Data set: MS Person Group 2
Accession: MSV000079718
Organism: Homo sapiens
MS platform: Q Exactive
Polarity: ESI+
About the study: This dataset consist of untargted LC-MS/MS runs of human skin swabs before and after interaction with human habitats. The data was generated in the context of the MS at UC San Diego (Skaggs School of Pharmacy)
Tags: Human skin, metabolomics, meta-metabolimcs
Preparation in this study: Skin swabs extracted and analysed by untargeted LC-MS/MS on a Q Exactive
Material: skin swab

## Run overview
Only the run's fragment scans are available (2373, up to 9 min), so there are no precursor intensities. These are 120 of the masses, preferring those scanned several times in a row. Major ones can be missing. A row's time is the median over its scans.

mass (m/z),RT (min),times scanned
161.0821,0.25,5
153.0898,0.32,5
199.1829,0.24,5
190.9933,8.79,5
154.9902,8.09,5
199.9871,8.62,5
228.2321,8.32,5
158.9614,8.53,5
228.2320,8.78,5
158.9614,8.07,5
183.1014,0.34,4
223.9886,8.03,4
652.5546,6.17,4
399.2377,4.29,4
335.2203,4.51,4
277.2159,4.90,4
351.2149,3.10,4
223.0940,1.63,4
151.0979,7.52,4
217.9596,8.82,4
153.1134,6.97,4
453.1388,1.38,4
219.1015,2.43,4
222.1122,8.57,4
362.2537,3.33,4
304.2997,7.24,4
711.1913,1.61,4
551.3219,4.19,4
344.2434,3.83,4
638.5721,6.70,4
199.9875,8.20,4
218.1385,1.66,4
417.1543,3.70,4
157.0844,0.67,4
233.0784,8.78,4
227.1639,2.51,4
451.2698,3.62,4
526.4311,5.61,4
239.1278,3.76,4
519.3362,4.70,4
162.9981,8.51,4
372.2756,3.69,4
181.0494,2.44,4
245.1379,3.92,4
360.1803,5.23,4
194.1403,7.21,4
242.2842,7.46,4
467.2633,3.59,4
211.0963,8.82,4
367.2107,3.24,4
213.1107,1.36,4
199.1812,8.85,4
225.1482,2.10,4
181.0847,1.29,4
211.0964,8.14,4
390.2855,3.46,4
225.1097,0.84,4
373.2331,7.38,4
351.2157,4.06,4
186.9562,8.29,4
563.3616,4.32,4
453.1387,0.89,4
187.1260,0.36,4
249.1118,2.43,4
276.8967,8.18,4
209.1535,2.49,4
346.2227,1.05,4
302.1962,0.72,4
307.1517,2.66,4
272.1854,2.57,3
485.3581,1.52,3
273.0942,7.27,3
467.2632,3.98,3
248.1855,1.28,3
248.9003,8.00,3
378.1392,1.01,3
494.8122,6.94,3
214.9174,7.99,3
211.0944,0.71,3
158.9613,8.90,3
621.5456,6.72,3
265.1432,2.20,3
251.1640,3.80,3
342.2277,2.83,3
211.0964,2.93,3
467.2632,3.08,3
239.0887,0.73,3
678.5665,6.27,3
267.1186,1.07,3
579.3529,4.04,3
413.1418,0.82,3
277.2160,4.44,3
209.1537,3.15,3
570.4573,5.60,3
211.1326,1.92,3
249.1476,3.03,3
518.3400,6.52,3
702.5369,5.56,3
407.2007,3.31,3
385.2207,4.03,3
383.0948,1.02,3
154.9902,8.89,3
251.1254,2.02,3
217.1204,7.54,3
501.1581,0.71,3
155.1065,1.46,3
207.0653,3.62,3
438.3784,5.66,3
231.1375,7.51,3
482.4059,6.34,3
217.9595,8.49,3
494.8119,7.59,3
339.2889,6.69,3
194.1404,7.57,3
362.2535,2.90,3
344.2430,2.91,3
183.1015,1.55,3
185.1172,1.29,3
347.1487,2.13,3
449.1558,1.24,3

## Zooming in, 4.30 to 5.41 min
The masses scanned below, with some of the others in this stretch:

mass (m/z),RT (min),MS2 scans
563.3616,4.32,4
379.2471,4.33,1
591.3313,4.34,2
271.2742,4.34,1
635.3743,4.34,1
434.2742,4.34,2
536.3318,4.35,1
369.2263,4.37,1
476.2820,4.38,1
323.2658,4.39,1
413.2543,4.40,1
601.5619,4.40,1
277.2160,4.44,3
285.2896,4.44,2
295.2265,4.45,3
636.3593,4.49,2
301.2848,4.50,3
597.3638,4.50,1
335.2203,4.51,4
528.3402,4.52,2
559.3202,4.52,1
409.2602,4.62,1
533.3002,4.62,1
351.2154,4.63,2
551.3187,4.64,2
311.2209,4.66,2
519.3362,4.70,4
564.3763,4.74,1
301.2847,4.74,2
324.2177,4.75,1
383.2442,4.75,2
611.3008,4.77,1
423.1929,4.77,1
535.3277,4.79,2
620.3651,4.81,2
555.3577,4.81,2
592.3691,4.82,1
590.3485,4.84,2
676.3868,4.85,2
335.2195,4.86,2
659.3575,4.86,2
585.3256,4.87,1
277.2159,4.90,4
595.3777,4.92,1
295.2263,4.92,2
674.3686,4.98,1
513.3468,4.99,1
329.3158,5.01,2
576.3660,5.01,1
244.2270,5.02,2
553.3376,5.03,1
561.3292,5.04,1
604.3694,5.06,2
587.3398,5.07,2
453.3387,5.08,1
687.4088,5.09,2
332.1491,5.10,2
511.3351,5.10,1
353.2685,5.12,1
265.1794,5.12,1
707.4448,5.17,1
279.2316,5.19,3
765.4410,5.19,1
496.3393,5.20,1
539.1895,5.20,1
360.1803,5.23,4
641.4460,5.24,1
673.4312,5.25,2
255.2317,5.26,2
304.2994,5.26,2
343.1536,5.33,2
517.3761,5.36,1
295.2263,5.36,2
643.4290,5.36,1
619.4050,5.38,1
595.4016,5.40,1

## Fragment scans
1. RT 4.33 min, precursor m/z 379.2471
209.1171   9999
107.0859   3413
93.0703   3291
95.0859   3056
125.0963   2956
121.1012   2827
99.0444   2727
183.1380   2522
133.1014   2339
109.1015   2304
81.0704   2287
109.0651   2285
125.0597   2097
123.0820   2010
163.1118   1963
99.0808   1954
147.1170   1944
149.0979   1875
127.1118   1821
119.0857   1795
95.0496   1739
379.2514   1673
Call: C22H35O5+; most likely C22H34O5 as [M+H]+. No structure assigned. Estimated probability 0.84.

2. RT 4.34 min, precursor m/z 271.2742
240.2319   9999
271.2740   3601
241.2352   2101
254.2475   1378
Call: Precursor loses NH3 to 254.2475, CH5N to 240.2319. [M+H]+ of C16H34N2O; a weak lead is N-[3-(methylamino)propyl]dodecanamide, CCCCCCCCCCCC(=O)NCCCNC or something close to it. Estimated probability 0.66.

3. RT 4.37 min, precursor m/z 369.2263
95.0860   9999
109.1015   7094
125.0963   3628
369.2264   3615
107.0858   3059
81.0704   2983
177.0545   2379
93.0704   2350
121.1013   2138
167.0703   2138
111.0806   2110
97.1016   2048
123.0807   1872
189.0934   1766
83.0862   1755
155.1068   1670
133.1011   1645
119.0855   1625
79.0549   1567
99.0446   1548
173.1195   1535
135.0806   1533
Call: Tentative composition C20H33O6+. Another ion of the same compound would help confirm this. Estimated probability 0.85.

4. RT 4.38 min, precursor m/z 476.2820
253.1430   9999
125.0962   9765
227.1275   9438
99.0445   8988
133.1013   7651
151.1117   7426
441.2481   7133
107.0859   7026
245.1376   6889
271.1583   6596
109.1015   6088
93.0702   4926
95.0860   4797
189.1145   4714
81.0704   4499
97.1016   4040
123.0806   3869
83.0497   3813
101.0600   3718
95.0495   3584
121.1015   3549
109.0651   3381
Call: By mass alone: 133.1013 C10H13+, 109.1015 C8H13+, 107.0859 C8H11+, 99.0445 C5H7O2+, 93.0702 C7H9+. Ranked ion formulas (unconfirmed): C27H42NO4S+, score 0.71. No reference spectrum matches.

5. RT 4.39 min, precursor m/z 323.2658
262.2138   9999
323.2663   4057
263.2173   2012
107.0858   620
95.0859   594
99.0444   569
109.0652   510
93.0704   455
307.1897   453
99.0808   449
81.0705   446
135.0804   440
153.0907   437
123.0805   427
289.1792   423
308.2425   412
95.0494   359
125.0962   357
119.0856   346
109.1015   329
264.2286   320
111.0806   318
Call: [M+Na]+ of C17H36N2O2; probably lauramidopropyl dimethylamine oxide, CCCCCCCCCCCC(=O)NCCC[N+](C)(C)[O-] or a near isomer. Estimated probability 0.70. Likely class: Fatty Acyls. Another ion of the same compound would help confirm this.

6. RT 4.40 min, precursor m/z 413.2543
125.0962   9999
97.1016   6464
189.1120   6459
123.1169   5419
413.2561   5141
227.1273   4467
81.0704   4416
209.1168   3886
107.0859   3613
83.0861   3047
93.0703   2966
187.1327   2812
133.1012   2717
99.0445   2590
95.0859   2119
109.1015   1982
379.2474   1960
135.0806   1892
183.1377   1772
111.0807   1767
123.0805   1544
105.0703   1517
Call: Tentative composition C22H37O7+. Estimated probability 0.64.

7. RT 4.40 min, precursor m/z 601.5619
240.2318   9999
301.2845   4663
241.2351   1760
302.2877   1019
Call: Comes out with scan 5, and together they fit one molecule, C17H36N2O2, as [M+Na]+ there and [2M+H]+ here. That would make the ion C34H73N4O4+.

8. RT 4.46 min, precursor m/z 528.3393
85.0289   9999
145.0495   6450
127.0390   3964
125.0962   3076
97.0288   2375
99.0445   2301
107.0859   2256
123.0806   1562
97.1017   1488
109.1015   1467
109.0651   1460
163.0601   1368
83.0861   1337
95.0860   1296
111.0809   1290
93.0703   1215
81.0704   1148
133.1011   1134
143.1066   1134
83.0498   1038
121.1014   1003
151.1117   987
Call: [M+NH4]+ of C24H46O11; a weak lead is CCCCCCCCCCCCOC1OC(CO)C(OC2OC(CO)C(O)C(O)C2O)C(O)C1O or something close to it. Estimated probability 0.67.

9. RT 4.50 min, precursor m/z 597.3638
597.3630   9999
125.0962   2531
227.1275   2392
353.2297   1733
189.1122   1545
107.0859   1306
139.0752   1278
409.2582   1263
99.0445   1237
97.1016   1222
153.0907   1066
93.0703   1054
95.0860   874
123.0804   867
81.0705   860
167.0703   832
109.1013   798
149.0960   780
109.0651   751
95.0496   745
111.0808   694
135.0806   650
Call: By mass alone: 107.0859 C8H11+, 99.0445 C5H7O2+, 97.1016 C7H13+, 95.0860 C7H11+, 93.0703 C7H9+. No confident formula. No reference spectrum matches.

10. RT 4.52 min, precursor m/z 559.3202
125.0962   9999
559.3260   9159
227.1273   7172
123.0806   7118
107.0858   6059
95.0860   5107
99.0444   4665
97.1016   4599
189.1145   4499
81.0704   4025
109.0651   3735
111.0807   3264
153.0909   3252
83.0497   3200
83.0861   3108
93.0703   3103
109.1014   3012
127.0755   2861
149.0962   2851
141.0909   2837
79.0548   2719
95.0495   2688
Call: By mass alone: 107.0858 C8H11+, 99.0444 C5H7O2+, 97.1016 C7H13+, 95.0860 C7H11+, 81.0704 C6H9+. Ranked ion formulas (unconfirmed): C27H47N2O10+, score 0.20; C31H47N2O5S+, score 0.15. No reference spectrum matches.

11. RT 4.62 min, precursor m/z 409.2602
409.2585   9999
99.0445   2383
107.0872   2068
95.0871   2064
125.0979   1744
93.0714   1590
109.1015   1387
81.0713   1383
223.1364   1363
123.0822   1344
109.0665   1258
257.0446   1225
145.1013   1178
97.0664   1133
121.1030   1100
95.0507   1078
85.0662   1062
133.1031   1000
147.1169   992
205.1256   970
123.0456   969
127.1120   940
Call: By mass alone: 147.1169 C11H15+, 145.1013 C11H13+, 127.1120 C8H15O+, 109.1015 C8H13+, 99.0445 C5H7O2+. No confident formula. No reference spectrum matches.

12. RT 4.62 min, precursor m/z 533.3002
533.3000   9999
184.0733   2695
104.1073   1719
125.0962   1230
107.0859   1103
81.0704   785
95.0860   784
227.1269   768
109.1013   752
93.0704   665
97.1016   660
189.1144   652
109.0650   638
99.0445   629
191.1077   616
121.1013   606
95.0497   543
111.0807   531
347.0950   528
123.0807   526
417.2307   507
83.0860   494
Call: By mass alone: 109.1013 C8H13+, 107.0859 C8H11+, 104.1073 C5H14NO+, 95.0860 C7H11+, 81.0704 C6H9+. Possible markers: 104.1073 (choline). Ranked ion formulas (unconfirmed): C32H41N2O5+, score 0.51. The first would be C32H40N2O5 as [M+H]+. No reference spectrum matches.

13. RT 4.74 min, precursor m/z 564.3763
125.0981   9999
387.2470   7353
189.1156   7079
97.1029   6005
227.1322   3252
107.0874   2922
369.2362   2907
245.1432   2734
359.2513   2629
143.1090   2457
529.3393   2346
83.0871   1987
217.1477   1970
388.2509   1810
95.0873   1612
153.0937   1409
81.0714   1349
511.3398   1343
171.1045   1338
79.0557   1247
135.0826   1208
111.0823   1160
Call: Precursor loses H2O + NH3 to 529.3393. Tentative composition C28H54NO10+. A better scan would help confirm this.

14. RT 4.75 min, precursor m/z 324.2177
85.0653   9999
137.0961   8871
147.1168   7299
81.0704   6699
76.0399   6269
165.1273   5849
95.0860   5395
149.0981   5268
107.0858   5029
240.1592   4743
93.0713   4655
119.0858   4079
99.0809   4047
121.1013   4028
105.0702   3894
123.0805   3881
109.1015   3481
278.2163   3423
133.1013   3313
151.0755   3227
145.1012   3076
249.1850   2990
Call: By mass alone: 147.1168 C11H15+, 137.0961 C9H13O+, 85.0653 C5H9O+, 81.0704 C6H9+, 76.0399 C2H6NO2+. Ranked ion formulas (unconfirmed): C18H30NO4+, score 0.30. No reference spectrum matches.

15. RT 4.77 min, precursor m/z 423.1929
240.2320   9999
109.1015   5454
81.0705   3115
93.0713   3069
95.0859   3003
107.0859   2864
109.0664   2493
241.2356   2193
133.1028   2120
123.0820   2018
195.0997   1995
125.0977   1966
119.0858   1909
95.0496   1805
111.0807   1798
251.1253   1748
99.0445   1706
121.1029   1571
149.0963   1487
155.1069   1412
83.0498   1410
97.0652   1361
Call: By mass alone: 119.0858 C9H11+, 109.1015 C8H13+, 107.0859 C8H11+, 95.0859 C7H11+, 81.0705 C6H9+. No confident formula. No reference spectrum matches.

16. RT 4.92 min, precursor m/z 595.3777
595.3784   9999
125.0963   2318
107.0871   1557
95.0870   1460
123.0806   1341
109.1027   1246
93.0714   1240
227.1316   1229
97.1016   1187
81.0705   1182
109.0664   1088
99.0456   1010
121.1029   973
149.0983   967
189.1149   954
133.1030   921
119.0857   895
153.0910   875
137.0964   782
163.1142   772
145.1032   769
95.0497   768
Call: By mass alone: 137.0964 C9H13O+, 119.0857 C9H11+, 97.1016 C7H13+, 95.0497 C6H7O+, 81.0705 C6H9+. No confident formula. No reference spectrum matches.

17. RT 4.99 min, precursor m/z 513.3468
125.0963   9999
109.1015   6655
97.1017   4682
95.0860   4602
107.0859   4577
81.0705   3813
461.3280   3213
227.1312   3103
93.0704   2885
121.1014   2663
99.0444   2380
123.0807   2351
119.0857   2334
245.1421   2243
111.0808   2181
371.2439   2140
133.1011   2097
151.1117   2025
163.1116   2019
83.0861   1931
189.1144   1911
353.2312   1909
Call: By mass alone: 109.1015 C8H13+, 107.0859 C8H11+, 97.1017 C7H13+, 95.0860 C7H11+, 81.0705 C6H9+. Ranked ion formulas (unconfirmed): C34H45N2O2+, score 0.43. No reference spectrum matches.

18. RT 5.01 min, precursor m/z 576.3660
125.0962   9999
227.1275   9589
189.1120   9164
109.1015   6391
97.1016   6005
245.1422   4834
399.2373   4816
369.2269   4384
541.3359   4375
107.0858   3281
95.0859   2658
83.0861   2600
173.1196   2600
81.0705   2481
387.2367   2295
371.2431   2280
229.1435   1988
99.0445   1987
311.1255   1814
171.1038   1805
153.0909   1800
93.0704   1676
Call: By mass alone: 109.1015 C8H13+, 107.0858 C8H11+, 97.1016 C7H13+, 95.0859 C7H11+, 83.0861 C6H11+. Ranked ion formulas (unconfirmed): C29H55NO8P+, score 0.36. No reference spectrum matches.

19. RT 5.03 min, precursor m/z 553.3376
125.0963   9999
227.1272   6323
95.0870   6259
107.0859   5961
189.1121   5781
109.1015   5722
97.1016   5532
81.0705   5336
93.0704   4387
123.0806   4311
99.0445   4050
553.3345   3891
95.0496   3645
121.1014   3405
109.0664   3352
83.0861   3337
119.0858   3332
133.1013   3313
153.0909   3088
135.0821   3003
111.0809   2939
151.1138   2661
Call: By mass alone: 109.1015 C8H13+, 107.0859 C8H11+, 97.1016 C7H13+, 93.0704 C7H9+, 81.0705 C6H9+. No confident formula. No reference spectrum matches.

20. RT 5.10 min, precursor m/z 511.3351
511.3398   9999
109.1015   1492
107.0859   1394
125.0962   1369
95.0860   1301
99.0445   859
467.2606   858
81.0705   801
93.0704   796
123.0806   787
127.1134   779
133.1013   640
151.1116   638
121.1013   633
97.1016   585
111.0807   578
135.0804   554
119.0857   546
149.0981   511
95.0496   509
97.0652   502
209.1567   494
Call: By mass alone: 109.1015 C8H13+, 107.0859 C8H11+, 99.0445 C5H7O2+, 95.0860 C7H11+, 81.0705 C6H9+. No confident formula. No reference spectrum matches.

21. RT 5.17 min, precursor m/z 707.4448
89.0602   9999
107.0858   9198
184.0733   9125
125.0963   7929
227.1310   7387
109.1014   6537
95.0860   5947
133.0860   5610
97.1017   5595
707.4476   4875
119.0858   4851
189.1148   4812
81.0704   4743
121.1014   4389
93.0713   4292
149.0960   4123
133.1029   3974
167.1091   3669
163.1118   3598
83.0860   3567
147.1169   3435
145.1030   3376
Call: By mass alone: 133.0860 C6H13O3+, 109.1014 C8H13+, 107.0858 C8H11+, 95.0860 C7H11+, 89.0602 C4H9O2+. Possible markers: 133.0860 (polyethylene glycol unit), 89.0602 (polyethylene glycol unit). No confident formula. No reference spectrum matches.

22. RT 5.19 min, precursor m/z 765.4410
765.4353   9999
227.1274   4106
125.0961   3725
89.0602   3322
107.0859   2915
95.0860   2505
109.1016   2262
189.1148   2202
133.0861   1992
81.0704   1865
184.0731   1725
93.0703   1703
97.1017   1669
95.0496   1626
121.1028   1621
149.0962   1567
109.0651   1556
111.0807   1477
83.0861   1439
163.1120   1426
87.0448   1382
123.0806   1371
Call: By mass alone: 133.0861 C6H13O3+, 109.1016 C8H13+, 107.0859 C8H11+, 95.0860 C7H11+, 89.0602 C4H9O2+. Possible markers: 133.0861 (polyethylene glycol unit), 89.0602 (polyethylene glycol unit). No confident formula. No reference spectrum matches.

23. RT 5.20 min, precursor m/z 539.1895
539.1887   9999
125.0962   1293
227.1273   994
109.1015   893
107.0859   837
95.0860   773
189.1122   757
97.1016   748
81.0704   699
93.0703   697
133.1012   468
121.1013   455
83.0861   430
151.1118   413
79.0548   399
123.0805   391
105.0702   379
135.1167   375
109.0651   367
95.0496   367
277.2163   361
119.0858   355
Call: Tentative composition C27H32NaO10+. Another ion of the same compound would help confirm this. Estimated probability 0.65.

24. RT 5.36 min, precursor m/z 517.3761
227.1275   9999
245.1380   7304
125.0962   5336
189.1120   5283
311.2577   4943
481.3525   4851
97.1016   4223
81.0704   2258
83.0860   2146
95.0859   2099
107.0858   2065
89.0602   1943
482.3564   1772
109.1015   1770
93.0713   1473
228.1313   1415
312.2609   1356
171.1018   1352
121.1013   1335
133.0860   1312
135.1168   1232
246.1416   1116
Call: By mass alone: 107.0858 C8H11+, 97.1016 C7H13+, 95.0859 C7H11+, 83.0860 C6H11+, 81.0704 C6H9+. No confident formula. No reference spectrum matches.

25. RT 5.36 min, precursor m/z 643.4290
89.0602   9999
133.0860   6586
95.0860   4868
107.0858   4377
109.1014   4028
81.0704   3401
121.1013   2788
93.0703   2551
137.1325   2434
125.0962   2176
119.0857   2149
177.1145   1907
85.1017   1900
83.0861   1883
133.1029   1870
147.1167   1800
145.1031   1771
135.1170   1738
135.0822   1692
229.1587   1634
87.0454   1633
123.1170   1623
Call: By mass alone: 133.0860 C6H13O3+, 109.1014 C8H13+, 107.0858 C8H11+, 95.0860 C7H11+, 89.0602 C4H9O2+. Possible markers: 133.0860 (polyethylene glycol unit), 89.0602 (polyethylene glycol unit). No confident formula. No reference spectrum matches.

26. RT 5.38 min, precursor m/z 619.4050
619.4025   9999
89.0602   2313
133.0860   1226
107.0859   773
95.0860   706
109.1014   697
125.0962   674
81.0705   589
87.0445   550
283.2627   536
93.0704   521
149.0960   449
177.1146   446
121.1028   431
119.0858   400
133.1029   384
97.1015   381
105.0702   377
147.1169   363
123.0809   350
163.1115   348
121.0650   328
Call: Tentative composition C30H60NaO11+. Another ion of the same compound would help confirm this. Estimated probability 0.67.

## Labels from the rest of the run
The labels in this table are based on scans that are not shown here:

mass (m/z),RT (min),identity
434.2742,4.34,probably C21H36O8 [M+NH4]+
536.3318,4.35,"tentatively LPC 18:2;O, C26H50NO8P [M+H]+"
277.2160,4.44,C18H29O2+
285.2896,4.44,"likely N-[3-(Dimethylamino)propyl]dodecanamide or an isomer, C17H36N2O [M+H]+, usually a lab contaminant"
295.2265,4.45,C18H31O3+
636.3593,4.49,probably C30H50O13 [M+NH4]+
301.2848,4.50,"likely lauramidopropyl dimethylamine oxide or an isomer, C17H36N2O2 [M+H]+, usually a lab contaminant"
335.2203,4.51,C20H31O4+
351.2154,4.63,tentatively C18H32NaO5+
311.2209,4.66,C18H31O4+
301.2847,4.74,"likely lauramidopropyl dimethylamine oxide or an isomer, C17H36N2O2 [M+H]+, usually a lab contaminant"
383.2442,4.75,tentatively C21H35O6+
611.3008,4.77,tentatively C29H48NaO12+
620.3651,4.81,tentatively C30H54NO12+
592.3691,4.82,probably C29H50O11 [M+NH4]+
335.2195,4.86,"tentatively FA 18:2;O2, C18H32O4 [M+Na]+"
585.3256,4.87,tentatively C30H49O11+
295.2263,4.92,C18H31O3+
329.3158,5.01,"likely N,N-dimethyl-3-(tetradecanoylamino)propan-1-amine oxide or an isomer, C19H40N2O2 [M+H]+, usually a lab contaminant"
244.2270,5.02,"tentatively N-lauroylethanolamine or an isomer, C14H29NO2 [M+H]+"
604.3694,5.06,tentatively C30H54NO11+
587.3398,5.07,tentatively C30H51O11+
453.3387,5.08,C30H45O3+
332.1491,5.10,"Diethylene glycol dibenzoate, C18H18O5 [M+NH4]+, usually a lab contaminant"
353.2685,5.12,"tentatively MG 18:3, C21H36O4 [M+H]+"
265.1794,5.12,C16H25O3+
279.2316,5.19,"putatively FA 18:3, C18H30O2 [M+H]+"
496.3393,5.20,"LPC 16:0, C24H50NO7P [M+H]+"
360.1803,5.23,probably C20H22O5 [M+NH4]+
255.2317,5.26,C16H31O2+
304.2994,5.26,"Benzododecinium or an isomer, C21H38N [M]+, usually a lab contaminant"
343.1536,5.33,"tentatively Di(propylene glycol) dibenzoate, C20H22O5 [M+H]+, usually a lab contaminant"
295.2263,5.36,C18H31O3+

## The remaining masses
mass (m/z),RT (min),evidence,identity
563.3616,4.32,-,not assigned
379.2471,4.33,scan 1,probably C22H34O5 [M+H]+
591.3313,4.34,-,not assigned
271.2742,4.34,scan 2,"tentatively N-[3-(methylamino)propyl]dodecanamide or an isomer, C16H34N2O [M+H]+, usually a lab contaminant"
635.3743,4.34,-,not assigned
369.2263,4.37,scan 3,tentatively C20H33O6+
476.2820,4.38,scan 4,not assigned
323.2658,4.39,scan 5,"likely lauramidopropyl dimethylamine oxide or an isomer, C17H36N2O2 [M+Na]+, usually a lab contaminant"
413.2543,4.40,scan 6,tentatively C22H37O7+
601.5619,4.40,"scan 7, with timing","probably [2M+H]+ of the molecule that gives 323.2658 (likely lauramidopropyl dimethylamine oxide or an isomer), usually a lab contaminant"
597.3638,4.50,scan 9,not assigned
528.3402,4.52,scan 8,"tentatively CCCCCCCCCCCCOC1OC(CO)C(OC2OC(CO)C(O)C(O)C2O)C(O)C1O or an isomer, C24H46O11 [M+NH4]+, usually a lab contaminant"
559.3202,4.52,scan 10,not assigned
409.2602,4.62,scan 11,not assigned
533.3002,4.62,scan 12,not assigned
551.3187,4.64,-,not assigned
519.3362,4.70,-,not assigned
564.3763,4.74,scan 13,tentatively C28H54NO10+
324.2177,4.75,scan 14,not assigned
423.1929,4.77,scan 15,not assigned
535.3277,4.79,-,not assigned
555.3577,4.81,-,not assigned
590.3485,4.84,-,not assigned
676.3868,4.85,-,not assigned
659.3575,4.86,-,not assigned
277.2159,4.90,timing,probably [M+H-2H2O]+ of the molecule that gives 335.2195 (tentatively FA 18:2;O2)
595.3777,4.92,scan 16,not assigned
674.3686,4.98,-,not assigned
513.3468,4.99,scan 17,not assigned
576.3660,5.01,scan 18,not assigned
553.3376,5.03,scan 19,not assigned
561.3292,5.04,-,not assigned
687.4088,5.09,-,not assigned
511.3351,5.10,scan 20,not assigned
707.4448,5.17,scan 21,not assigned
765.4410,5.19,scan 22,not assigned
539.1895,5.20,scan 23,tentatively C27H32NaO10+
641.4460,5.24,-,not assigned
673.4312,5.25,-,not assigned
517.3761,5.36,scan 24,not assigned
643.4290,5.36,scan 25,not assigned
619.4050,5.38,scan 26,tentatively C30H60NaO11+
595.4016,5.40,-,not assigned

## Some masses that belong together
- At 4.39 min, 2 masses probably come from one molecule, likely lauramidopropyl dimethylamine oxide or an isomer (C17H36N2O2), usually a lab contaminant: 323.2658 [M+Na]+ and 601.5619 [2M+H]+.
- At 4.86 min, 2 masses probably come from one molecule, tentatively FA 18:2;O2 (C18H32O4): 335.2195 [M+Na]+ and 277.2159 [M+H-2H2O]+.